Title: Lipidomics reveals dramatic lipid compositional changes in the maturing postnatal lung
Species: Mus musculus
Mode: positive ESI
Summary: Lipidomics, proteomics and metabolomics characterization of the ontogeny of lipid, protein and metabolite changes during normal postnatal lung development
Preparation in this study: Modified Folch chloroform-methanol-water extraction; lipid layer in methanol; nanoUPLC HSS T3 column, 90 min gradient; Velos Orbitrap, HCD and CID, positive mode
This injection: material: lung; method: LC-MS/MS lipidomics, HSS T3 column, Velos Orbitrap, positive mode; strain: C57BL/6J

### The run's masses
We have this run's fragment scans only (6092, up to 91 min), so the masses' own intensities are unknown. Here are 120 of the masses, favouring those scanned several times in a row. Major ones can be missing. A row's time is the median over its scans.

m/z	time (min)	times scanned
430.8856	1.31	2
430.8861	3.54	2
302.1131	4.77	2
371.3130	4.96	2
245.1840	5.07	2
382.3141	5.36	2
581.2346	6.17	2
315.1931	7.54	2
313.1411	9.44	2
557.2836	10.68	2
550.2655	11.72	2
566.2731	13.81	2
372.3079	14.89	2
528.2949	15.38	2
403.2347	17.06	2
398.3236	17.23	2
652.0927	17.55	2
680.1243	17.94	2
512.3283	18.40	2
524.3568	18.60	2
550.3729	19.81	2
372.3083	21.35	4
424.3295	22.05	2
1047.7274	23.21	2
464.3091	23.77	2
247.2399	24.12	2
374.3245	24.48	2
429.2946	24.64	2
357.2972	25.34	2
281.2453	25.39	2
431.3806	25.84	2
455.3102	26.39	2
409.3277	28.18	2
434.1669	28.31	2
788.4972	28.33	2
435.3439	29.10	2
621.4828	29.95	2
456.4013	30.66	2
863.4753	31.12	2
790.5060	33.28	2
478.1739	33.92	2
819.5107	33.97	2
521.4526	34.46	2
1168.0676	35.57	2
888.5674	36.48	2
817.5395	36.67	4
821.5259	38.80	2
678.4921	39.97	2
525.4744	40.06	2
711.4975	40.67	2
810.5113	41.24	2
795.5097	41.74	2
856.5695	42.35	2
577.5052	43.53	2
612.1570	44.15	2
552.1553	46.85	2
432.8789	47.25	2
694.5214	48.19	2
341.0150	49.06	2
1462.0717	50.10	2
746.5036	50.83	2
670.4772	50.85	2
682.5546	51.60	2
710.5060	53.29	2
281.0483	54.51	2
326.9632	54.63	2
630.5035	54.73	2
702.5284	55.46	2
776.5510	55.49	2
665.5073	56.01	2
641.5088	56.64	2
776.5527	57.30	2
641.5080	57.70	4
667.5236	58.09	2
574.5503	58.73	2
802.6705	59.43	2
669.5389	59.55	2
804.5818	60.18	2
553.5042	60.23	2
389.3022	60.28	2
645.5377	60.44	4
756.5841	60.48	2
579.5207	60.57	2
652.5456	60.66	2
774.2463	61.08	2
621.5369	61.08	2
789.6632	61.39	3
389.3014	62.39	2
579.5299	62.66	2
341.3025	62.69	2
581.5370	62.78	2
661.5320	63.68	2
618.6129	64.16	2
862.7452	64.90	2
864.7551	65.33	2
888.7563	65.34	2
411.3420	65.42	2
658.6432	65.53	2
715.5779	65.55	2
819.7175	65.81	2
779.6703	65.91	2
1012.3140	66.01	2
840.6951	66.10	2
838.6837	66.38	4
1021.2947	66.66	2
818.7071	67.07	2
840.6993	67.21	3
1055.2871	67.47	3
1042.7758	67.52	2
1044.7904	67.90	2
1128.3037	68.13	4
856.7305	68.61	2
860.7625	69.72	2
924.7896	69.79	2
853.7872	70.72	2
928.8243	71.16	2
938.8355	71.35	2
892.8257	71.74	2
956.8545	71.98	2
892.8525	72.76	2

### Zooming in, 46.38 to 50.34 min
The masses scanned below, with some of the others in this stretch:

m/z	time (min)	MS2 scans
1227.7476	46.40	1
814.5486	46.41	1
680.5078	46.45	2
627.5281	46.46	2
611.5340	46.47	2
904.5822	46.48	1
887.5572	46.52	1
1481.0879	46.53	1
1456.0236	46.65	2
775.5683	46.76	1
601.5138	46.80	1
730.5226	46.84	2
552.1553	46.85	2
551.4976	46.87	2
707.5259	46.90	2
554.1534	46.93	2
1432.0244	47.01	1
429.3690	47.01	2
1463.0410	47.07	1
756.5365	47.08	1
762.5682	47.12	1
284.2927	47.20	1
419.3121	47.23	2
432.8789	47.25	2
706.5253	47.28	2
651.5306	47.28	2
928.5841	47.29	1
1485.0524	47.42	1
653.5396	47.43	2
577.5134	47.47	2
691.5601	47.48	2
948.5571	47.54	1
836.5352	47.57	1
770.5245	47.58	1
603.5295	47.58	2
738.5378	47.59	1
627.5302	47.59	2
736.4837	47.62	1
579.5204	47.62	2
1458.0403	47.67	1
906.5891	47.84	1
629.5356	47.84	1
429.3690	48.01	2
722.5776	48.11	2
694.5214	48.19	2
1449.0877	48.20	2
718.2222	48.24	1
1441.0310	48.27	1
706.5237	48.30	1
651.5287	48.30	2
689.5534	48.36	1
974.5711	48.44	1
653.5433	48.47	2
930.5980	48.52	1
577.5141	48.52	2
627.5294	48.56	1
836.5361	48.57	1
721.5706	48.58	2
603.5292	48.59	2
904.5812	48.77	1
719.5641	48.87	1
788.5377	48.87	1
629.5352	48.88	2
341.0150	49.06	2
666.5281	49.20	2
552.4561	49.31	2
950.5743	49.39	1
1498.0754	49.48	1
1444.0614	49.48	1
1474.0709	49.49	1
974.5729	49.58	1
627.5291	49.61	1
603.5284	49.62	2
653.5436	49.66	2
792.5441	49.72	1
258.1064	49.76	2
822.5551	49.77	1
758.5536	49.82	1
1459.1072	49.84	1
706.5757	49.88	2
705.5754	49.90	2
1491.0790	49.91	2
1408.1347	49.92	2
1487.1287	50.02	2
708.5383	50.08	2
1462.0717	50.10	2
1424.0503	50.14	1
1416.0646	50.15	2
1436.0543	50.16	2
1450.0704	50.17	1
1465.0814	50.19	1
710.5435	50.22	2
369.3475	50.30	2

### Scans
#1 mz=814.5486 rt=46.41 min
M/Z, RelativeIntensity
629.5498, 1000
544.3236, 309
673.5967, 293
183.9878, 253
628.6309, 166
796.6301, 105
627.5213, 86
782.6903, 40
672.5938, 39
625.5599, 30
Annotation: Level 3: PS 38:3 | C44H80NO10P | [M+H]+.
Assigned peaks: m/z 544.3236 C24H51NO10P+

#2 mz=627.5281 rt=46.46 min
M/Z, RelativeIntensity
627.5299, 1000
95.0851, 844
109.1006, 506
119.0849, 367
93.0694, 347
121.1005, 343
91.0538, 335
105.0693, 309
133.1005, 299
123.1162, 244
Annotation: Ion C41H71O4+, likely [M+H-H2O]+ of C41H72O5; structure open. (p = 0.93). Class: Glycerolipids.
Assigned peaks: m/z 91.0538 C7H7+; m/z 93.0694 C7H9+; m/z 95.0851 C7H11+; m/z 105.0693 C8H9+; m/z 109.1006 C8H13+; m/z 119.0849 C9H11+; m/z 121.1005 C9H13+; m/z 123.1162 C9H15+; m/z 133.1005 C10H13+; m/z 627.5299 C41H71O4+ (precursor)

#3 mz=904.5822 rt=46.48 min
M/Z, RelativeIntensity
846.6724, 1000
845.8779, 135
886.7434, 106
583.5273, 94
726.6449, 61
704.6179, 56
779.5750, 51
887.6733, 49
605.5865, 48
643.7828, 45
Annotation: Tentative composition C47H87NO13P+. Much of the strong signal is not assigned to this ion.

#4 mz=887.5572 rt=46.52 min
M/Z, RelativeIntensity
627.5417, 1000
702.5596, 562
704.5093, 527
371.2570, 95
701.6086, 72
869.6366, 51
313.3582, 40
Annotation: A weak lead: PI 38:4, C47H83O13P, [M+H]+. (p = 0.51).
Assigned peaks: m/z 371.2570 C24H35O3+; m/z 627.5417 C38H76O4P+; m/z 704.5093 C42H73O6P+•

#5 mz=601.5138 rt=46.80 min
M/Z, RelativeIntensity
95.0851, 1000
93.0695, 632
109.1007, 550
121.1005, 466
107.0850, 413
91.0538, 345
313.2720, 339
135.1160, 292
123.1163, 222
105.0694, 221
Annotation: Tentative composition C39H69O4+.
Assigned peaks: m/z 91.0538 C7H7+; m/z 93.0695 C7H9+; m/z 95.0851 C7H11+; m/z 105.0694 C8H9+; m/z 107.0850 C8H11+; m/z 109.1007 C8H13+; m/z 121.1005 C9H13+; m/z 123.1163 C9H15+; m/z 135.1160 C10H15+; m/z 313.2720 C19H37O3+

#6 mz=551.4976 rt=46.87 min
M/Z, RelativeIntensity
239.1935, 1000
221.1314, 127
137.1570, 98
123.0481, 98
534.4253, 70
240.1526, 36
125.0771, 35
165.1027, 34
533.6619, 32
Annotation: Composition C35H67O4+; not identified further. This scan alone may not settle the call.

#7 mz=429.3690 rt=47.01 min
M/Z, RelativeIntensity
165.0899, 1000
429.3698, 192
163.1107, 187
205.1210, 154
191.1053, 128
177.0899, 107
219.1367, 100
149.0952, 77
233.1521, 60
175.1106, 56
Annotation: Composition C29H49O2+; not identified further. (p = 0.99).
Assigned peaks: m/z 149.0952 C10H13O+; m/z 163.1107 C11H15O+; m/z 165.0899 C10H13O2+; m/z 175.1106 C12H15O+; m/z 177.0899 C11H13O2+; m/z 191.1053 C12H15O2+; m/z 205.1210 C13H17O2+; m/z 219.1367 C14H19O2+; m/z 233.1521 C15H21O2+; m/z 429.3698 C29H49O2+ (precursor)

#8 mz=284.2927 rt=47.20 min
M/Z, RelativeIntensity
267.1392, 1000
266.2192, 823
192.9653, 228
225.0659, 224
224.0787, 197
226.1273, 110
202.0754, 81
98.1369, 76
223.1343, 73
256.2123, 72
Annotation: Tentative composition C18H38NO+. Much of the strong signal is not assigned to this ion.

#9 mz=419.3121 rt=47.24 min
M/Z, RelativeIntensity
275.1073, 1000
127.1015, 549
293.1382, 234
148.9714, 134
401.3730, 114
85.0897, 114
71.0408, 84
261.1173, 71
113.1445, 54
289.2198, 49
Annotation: Tentative composition C26H43O4+. This scan alone may not settle the call. Much of the strong signal is not assigned to this ion.

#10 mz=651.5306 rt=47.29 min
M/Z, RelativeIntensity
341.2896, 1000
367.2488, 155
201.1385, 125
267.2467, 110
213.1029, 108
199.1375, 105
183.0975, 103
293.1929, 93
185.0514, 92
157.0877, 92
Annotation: Composition C43H71O4+; not identified further. This scan alone may not settle the call. Much of the strong signal is not assigned to this ion.

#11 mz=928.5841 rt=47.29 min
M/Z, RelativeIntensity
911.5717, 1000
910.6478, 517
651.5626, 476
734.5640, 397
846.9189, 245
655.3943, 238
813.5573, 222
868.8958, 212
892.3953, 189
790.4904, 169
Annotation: Tentative composition C49H87NO13P+. This ion alone may not settle the call.

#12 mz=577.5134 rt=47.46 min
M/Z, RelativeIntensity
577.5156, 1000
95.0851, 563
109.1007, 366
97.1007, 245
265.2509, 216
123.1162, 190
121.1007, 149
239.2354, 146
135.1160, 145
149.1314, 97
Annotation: Composition C37H69O4+; not identified further. (p = 1.00).
Assigned peaks: m/z 95.0851 C7H11+; m/z 97.1007 C7H13+; m/z 109.1007 C8H13+; m/z 121.1007 C9H13+; m/z 123.1162 C9H15+; m/z 135.1160 C10H15+; m/z 149.1314 C11H17+; m/z 239.2354 C16H31O+; m/z 265.2509 C18H33O+; m/z 577.5156 C37H69O4+ (precursor)

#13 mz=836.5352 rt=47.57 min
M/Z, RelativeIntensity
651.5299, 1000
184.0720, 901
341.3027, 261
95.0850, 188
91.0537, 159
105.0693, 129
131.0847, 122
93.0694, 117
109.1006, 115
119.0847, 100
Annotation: [M+H]+ of PS 40:6, C46H78NO10P (rule-based lipid annotation).
Assigned peaks: m/z 91.0537 C7H7+; m/z 93.0694 C7H9+; m/z 95.0850 C7H11+; m/z 105.0693 C8H9+; m/z 109.1006 C8H13+; m/z 119.0847 C9H11+; m/z 131.0847 C10H11+; m/z 341.3027 C21H41O3+

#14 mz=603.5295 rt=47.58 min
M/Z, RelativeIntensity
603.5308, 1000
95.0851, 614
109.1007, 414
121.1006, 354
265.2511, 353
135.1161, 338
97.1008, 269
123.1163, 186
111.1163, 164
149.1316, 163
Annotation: Ion C39H71O4+, likely [M+H-H2O]+ of C39H72O5; structure open. (p = 0.96).
Assigned peaks: m/z 95.0851 C7H11+; m/z 97.1008 C7H13+; m/z 109.1007 C8H13+; m/z 111.1163 C8H15+; m/z 121.1006 C9H13+; m/z 123.1163 C9H15+; m/z 135.1161 C10H15+; m/z 149.1316 C11H17+; m/z 265.2511 C18H33O+; m/z 603.5308 C39H71O4+ (precursor)

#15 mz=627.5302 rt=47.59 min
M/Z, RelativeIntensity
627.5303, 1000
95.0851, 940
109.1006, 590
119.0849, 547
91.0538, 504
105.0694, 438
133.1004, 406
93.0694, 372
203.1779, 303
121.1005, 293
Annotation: Ion C41H71O4+, likely [M+H-H2O]+ of C41H72O5; structure open. (p = 0.96).
Assigned peaks: m/z 91.0538 C7H7+; m/z 93.0694 C7H9+; m/z 95.0851 C7H11+; m/z 105.0694 C8H9+; m/z 109.1006 C8H13+; m/z 119.0849 C9H11+; m/z 121.1005 C9H13+; m/z 133.1004 C10H13+; m/z 203.1779 C15H23+; m/z 627.5303 C41H71O4+ (precursor)

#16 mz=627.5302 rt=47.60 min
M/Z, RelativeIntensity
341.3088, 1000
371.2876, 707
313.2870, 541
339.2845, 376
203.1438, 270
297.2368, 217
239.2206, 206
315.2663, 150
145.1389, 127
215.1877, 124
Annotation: Tentative composition C41H71O4+. Much of the strong signal is not assigned to this ion.

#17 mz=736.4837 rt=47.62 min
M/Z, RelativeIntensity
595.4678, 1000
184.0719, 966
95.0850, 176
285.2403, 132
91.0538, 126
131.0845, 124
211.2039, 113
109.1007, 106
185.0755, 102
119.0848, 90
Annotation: Composition C41H71NO8P+; not identified further. (p = 1.00).
Assigned peaks: m/z 91.0538 C7H7+; m/z 95.0850 C7H11+; m/z 109.1007 C8H13+; m/z 119.0848 C9H11+; m/z 131.0845 C10H11+; m/z 184.0719 C5H15NO4P+; m/z 211.2039 C14H27O+; m/z 285.2403 C17H33O3+; m/z 595.4678 C39H63O4+

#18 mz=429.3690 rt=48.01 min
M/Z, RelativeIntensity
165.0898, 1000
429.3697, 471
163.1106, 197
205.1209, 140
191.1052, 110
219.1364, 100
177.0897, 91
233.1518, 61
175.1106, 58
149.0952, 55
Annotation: Composition C29H49O2+; not identified further. (p = 0.99). Class: Prenol lipids.
Assigned peaks: m/z 149.0952 C10H13O+; m/z 163.1106 C11H15O+; m/z 165.0898 C10H13O2+; m/z 175.1106 C12H15O+; m/z 177.0897 C11H13O2+; m/z 191.1052 C12H15O2+; m/z 205.1209 C13H17O2+; m/z 219.1364 C14H19O2+; m/z 233.1518 C15H21O2+; m/z 429.3697 C29H49O2+ (precursor)

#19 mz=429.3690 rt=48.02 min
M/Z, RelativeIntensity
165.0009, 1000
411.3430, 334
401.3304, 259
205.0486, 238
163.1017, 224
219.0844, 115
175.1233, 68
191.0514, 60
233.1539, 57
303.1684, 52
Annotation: Composition C29H49O2+; not identified further. This scan alone may not settle the call. Much of the strong signal is not assigned to this ion.

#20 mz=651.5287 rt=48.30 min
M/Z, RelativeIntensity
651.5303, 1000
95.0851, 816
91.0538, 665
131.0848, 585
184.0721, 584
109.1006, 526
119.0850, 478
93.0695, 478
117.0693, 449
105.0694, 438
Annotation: Level 4: C43H71O4+.
Assigned peaks: m/z 91.0538 C7H7+; m/z 93.0695 C7H9+; m/z 95.0851 C7H11+; m/z 105.0694 C8H9+; m/z 109.1006 C8H13+; m/z 117.0693 C9H9+; m/z 119.0850 C9H11+; m/z 131.0848 C10H11+; m/z 651.5303 C43H71O4+ (precursor)

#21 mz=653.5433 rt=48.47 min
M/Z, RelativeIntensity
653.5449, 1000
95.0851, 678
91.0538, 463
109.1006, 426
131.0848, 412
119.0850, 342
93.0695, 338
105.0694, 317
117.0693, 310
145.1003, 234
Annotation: Composition C43H73O4+; not identified further. (p = 0.98).
Assigned peaks: m/z 91.0538 C7H7+; m/z 93.0695 C7H9+; m/z 95.0851 C7H11+; m/z 105.0694 C8H9+; m/z 109.1006 C8H13+; m/z 117.0693 C9H9+; m/z 119.0850 C9H11+; m/z 131.0848 C10H11+; m/z 145.1003 C11H13+; m/z 653.5449 C43H73O4+ (precursor)

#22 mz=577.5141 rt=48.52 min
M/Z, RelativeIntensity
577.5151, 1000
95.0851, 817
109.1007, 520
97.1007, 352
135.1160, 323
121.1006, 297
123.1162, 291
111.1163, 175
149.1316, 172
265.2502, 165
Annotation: Composition C37H69O4+; not identified further. (p = 1.00). Class: Glycerolipids.
Assigned peaks: m/z 95.0851 C7H11+; m/z 97.1007 C7H13+; m/z 109.1007 C8H13+; m/z 111.1163 C8H15+; m/z 121.1006 C9H13+; m/z 123.1162 C9H15+; m/z 135.1160 C10H15+; m/z 149.1316 C11H17+; m/z 265.2502 C18H33O+; m/z 577.5151 C37H69O4+ (precursor)

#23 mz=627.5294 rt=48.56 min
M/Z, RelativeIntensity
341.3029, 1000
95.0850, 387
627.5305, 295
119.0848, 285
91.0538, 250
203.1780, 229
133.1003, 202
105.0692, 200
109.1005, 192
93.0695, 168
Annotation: Ion C41H71O4+, likely [M+H-H2O]+ of C41H72O5; structure open. (p = 0.95). Class: Glycerolipids.
Assigned peaks: m/z 91.0538 C7H7+; m/z 93.0695 C7H9+; m/z 95.0850 C7H11+; m/z 105.0692 C8H9+; m/z 109.1005 C8H13+; m/z 119.0848 C9H11+; m/z 133.1003 C10H13+; m/z 203.1780 C15H23+; m/z 341.3029 C21H41O3+; m/z 627.5305 C41H71O4+ (precursor)

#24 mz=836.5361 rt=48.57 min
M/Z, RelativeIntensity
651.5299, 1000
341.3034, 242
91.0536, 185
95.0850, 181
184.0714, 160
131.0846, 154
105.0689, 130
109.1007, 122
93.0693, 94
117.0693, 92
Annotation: Level 3: PS 40:6 | C46H78NO10P | [M+H]+.
Assigned peaks: m/z 91.0536 C7H7+; m/z 93.0693 C7H9+; m/z 95.0850 C7H11+; m/z 105.0689 C8H9+; m/z 109.1007 C8H13+; m/z 117.0693 C9H9+; m/z 131.0846 C10H11+; m/z 341.3034 C21H41O3+

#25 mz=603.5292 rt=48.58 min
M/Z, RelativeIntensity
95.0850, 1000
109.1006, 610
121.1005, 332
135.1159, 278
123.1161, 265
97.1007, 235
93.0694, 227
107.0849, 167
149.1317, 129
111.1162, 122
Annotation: Ion C39H71O4+, likely [M+H-H2O]+ of C39H72O5; structure open. (p = 0.93).
Assigned peaks: m/z 93.0694 C7H9+; m/z 95.0850 C7H11+; m/z 97.1007 C7H13+; m/z 107.0849 C8H11+; m/z 109.1006 C8H13+; m/z 111.1162 C8H15+; m/z 121.1005 C9H13+; m/z 123.1161 C9H15+; m/z 135.1159 C10H15+; m/z 149.1317 C11H17+

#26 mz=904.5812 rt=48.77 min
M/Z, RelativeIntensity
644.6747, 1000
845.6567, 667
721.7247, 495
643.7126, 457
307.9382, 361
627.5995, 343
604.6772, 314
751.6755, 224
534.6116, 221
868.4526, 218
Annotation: Tentative composition C47H87NO13P+.

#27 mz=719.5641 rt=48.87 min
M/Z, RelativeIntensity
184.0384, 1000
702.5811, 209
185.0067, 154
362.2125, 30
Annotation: Formula candidates: C39H80N2O7P+ 0.47. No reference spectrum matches.

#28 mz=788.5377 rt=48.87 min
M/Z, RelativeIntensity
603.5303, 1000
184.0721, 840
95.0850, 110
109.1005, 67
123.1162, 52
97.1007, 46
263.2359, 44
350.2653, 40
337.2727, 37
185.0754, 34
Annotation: Level 3: PS 36:2 | C42H78NO10P | [M+H]+.
Assigned peaks: m/z 95.0850 C7H11+; m/z 97.1007 C7H13+; m/z 109.1005 C8H13+; m/z 123.1162 C9H15+; m/z 263.2359 C18H31O+; m/z 603.5303 C39H71O4+

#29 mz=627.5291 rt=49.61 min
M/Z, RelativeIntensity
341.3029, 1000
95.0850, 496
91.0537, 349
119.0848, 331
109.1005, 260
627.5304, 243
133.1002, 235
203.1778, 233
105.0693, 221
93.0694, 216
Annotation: Ion C41H71O4+, likely [M+H-H2O]+ of C41H72O5; structure open. (p = 0.95).
Assigned peaks: m/z 91.0537 C7H7+; m/z 93.0694 C7H9+; m/z 95.0850 C7H11+; m/z 105.0693 C8H9+; m/z 109.1005 C8H13+; m/z 119.0848 C9H11+; m/z 133.1002 C10H13+; m/z 203.1778 C15H23+; m/z 341.3029 C21H41O3+; m/z 627.5304 C41H71O4+ (precursor)

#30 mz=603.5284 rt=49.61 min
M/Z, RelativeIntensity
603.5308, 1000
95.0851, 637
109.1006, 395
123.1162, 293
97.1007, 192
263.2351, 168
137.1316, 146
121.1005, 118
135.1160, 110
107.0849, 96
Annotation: Ion C39H71O4+, likely [M+H-H2O]+ of C39H72O5; structure open. (p = 0.92).
Assigned peaks: m/z 95.0851 C7H11+; m/z 97.1007 C7H13+; m/z 107.0849 C8H11+; m/z 109.1006 C8H13+; m/z 121.1005 C9H13+; m/z 123.1162 C9H15+; m/z 135.1160 C10H15+; m/z 137.1316 C10H17+; m/z 263.2351 C18H31O+; m/z 603.5308 C39H71O4+ (precursor)

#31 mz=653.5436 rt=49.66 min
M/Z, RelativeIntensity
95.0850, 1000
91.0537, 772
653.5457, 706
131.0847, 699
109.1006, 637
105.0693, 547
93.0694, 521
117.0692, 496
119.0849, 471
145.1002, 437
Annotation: Composition C43H73O4+; not identified further. (p = 0.98). Class: Glycerolipids.
Assigned peaks: m/z 91.0537 C7H7+; m/z 93.0694 C7H9+; m/z 95.0850 C7H11+; m/z 105.0693 C8H9+; m/z 109.1006 C8H13+; m/z 117.0692 C9H9+; m/z 119.0849 C9H11+; m/z 131.0847 C10H11+; m/z 145.1002 C11H13+; m/z 653.5457 C43H73O4+ (precursor)

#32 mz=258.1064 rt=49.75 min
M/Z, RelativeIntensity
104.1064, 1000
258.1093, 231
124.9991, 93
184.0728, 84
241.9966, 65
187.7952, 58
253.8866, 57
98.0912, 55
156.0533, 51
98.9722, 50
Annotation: Composition C8H21NO6P+; not identified further. (p = 1.00).
Assigned peaks: m/z 104.1064 C5H14NO+; m/z 124.9991 C2H6O4P+; m/z 184.0728 C5H15NO4P+; m/z 258.1093 C8H21NO6P+ (precursor)

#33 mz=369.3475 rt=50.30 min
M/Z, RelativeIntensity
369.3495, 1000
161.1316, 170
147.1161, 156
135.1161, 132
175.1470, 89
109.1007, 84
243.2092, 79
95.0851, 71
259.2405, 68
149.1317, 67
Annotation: Tentatively Cholesterol, CC(C)CCCC(C)C1CCC2C3CC=C4CC(O)CCC4(C)C3CCC12C or a related isomer (C27H46O, [M+H-H2O]+). (p = 0.61). Class: Steroids and steroid derivatives.
Structure candidates for C27H46O [M+H-H2O]+, most likely first: Cholesterol, CC(C)CCCC(C)C1CCC2C3CC=C4CC(O)CCC4(C)C3CCC12C (0.31); other (0.69)
Assigned peaks: m/z 95.0851 C7H11+; m/z 109.1007 C8H13+; m/z 135.1161 C10H15+; m/z 147.1161 C11H15+; m/z 149.1317 C11H17+; m/z 161.1316 C12H17+; m/z 175.1470 C13H19+; m/z 243.2092 C18H27+; m/z 259.2405 C19H31+; m/z 369.3495 C27H45+ (precursor)

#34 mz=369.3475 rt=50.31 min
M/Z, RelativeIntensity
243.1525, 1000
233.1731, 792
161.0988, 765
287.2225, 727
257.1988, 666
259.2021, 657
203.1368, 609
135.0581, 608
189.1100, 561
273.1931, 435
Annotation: Composition C27H45+; not identified further. This scan alone may not settle the call. Much of the strong signal is not assigned to this ion.

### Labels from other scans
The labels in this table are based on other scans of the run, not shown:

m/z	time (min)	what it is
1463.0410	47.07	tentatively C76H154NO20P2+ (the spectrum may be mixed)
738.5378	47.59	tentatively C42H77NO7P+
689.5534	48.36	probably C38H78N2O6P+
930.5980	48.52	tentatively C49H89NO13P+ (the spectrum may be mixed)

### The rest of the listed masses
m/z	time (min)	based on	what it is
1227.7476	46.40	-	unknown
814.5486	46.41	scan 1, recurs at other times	PS 38:3, C44H80NO10P [M+H]+ (perhaps background, or a peak's tail)
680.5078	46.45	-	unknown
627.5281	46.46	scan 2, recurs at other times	probably C41H72O5 [M+H-H2O]+ (perhaps background, or a peak's tail)
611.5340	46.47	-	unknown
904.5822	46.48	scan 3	tentatively C47H87NO13P+ (the spectrum may be mixed)
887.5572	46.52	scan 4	tentatively PI 38:4, C47H83O13P [M+H]+
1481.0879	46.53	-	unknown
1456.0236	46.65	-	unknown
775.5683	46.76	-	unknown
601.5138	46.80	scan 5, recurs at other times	tentatively C39H69O4+ (perhaps background, or a peak's tail)
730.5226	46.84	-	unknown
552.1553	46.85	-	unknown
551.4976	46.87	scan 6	probably C35H67O4+
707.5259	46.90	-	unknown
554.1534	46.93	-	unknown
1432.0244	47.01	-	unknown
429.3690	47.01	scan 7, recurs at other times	C29H49O2+ (perhaps background, or a peak's tail)
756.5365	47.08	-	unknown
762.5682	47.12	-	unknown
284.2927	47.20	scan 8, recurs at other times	tentatively C18H38NO+ (the spectrum may be mixed) (perhaps background, or a peak's tail)
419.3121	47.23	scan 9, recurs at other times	tentatively C26H43O4+ (the spectrum may be mixed) (perhaps background, or a peak's tail)
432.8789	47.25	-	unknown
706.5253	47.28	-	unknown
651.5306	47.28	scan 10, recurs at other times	probably C43H71O4+ (the spectrum may be mixed) (perhaps background, or a peak's tail)
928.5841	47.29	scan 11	tentatively C49H87NO13P+
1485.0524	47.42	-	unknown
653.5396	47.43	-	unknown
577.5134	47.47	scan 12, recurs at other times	C37H69O4+ (perhaps background, or a peak's tail)
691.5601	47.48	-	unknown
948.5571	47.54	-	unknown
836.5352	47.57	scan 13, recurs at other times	PS 40:6, C46H78NO10P [M+H]+ (perhaps background, or a peak's tail)
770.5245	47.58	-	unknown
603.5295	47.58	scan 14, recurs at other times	probably C39H72O5 [M+H-H2O]+ (perhaps background, or a peak's tail)
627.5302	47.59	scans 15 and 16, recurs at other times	probably C41H72O5 [M+H-H2O]+ (perhaps background, or a peak's tail)
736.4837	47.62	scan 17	C41H71NO8P+
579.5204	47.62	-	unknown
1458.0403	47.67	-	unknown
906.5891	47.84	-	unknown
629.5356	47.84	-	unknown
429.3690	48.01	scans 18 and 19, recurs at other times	C29H49O2+ (perhaps background, or a peak's tail)
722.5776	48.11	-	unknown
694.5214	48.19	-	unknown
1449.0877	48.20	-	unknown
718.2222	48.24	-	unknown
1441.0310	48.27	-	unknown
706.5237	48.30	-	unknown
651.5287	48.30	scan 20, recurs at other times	C43H71O4+ (perhaps background, or a peak's tail)
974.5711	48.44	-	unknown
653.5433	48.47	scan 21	C43H73O4+
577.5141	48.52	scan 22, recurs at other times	C37H69O4+ (perhaps background, or a peak's tail)
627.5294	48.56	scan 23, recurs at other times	probably C41H72O5 [M+H-H2O]+ (perhaps background, or a peak's tail)
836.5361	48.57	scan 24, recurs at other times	PS 40:6, C46H78NO10P [M+H]+ (perhaps background, or a peak's tail)
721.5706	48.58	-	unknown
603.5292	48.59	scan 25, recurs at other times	probably C39H72O5 [M+H-H2O]+ (perhaps background, or a peak's tail)
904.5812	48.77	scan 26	tentatively C47H87NO13P+
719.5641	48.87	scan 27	unknown
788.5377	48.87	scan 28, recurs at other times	PS 36:2, C42H78NO10P [M+H]+ (perhaps background, or a peak's tail)
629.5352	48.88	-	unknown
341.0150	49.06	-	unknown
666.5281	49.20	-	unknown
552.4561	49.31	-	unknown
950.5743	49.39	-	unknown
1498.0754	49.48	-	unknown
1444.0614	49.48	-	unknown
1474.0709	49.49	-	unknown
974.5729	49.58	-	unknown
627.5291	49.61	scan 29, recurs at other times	probably C41H72O5 [M+H-H2O]+ (perhaps background, or a peak's tail)
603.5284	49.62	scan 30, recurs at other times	probably C39H72O5 [M+H-H2O]+ (perhaps background, or a peak's tail)
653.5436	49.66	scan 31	C43H73O4+
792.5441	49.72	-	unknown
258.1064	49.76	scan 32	C8H21NO6P+
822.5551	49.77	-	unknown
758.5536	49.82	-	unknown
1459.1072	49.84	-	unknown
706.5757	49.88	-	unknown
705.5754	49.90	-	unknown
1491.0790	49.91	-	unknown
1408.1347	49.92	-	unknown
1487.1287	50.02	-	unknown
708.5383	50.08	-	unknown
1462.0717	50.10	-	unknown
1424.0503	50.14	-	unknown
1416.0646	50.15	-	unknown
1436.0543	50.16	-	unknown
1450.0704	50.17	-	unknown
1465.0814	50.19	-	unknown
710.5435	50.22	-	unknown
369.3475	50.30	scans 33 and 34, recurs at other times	tentatively Cholesterol or an isomer, C27H46O [M+H-H2O]+ (perhaps background, or a peak's tail)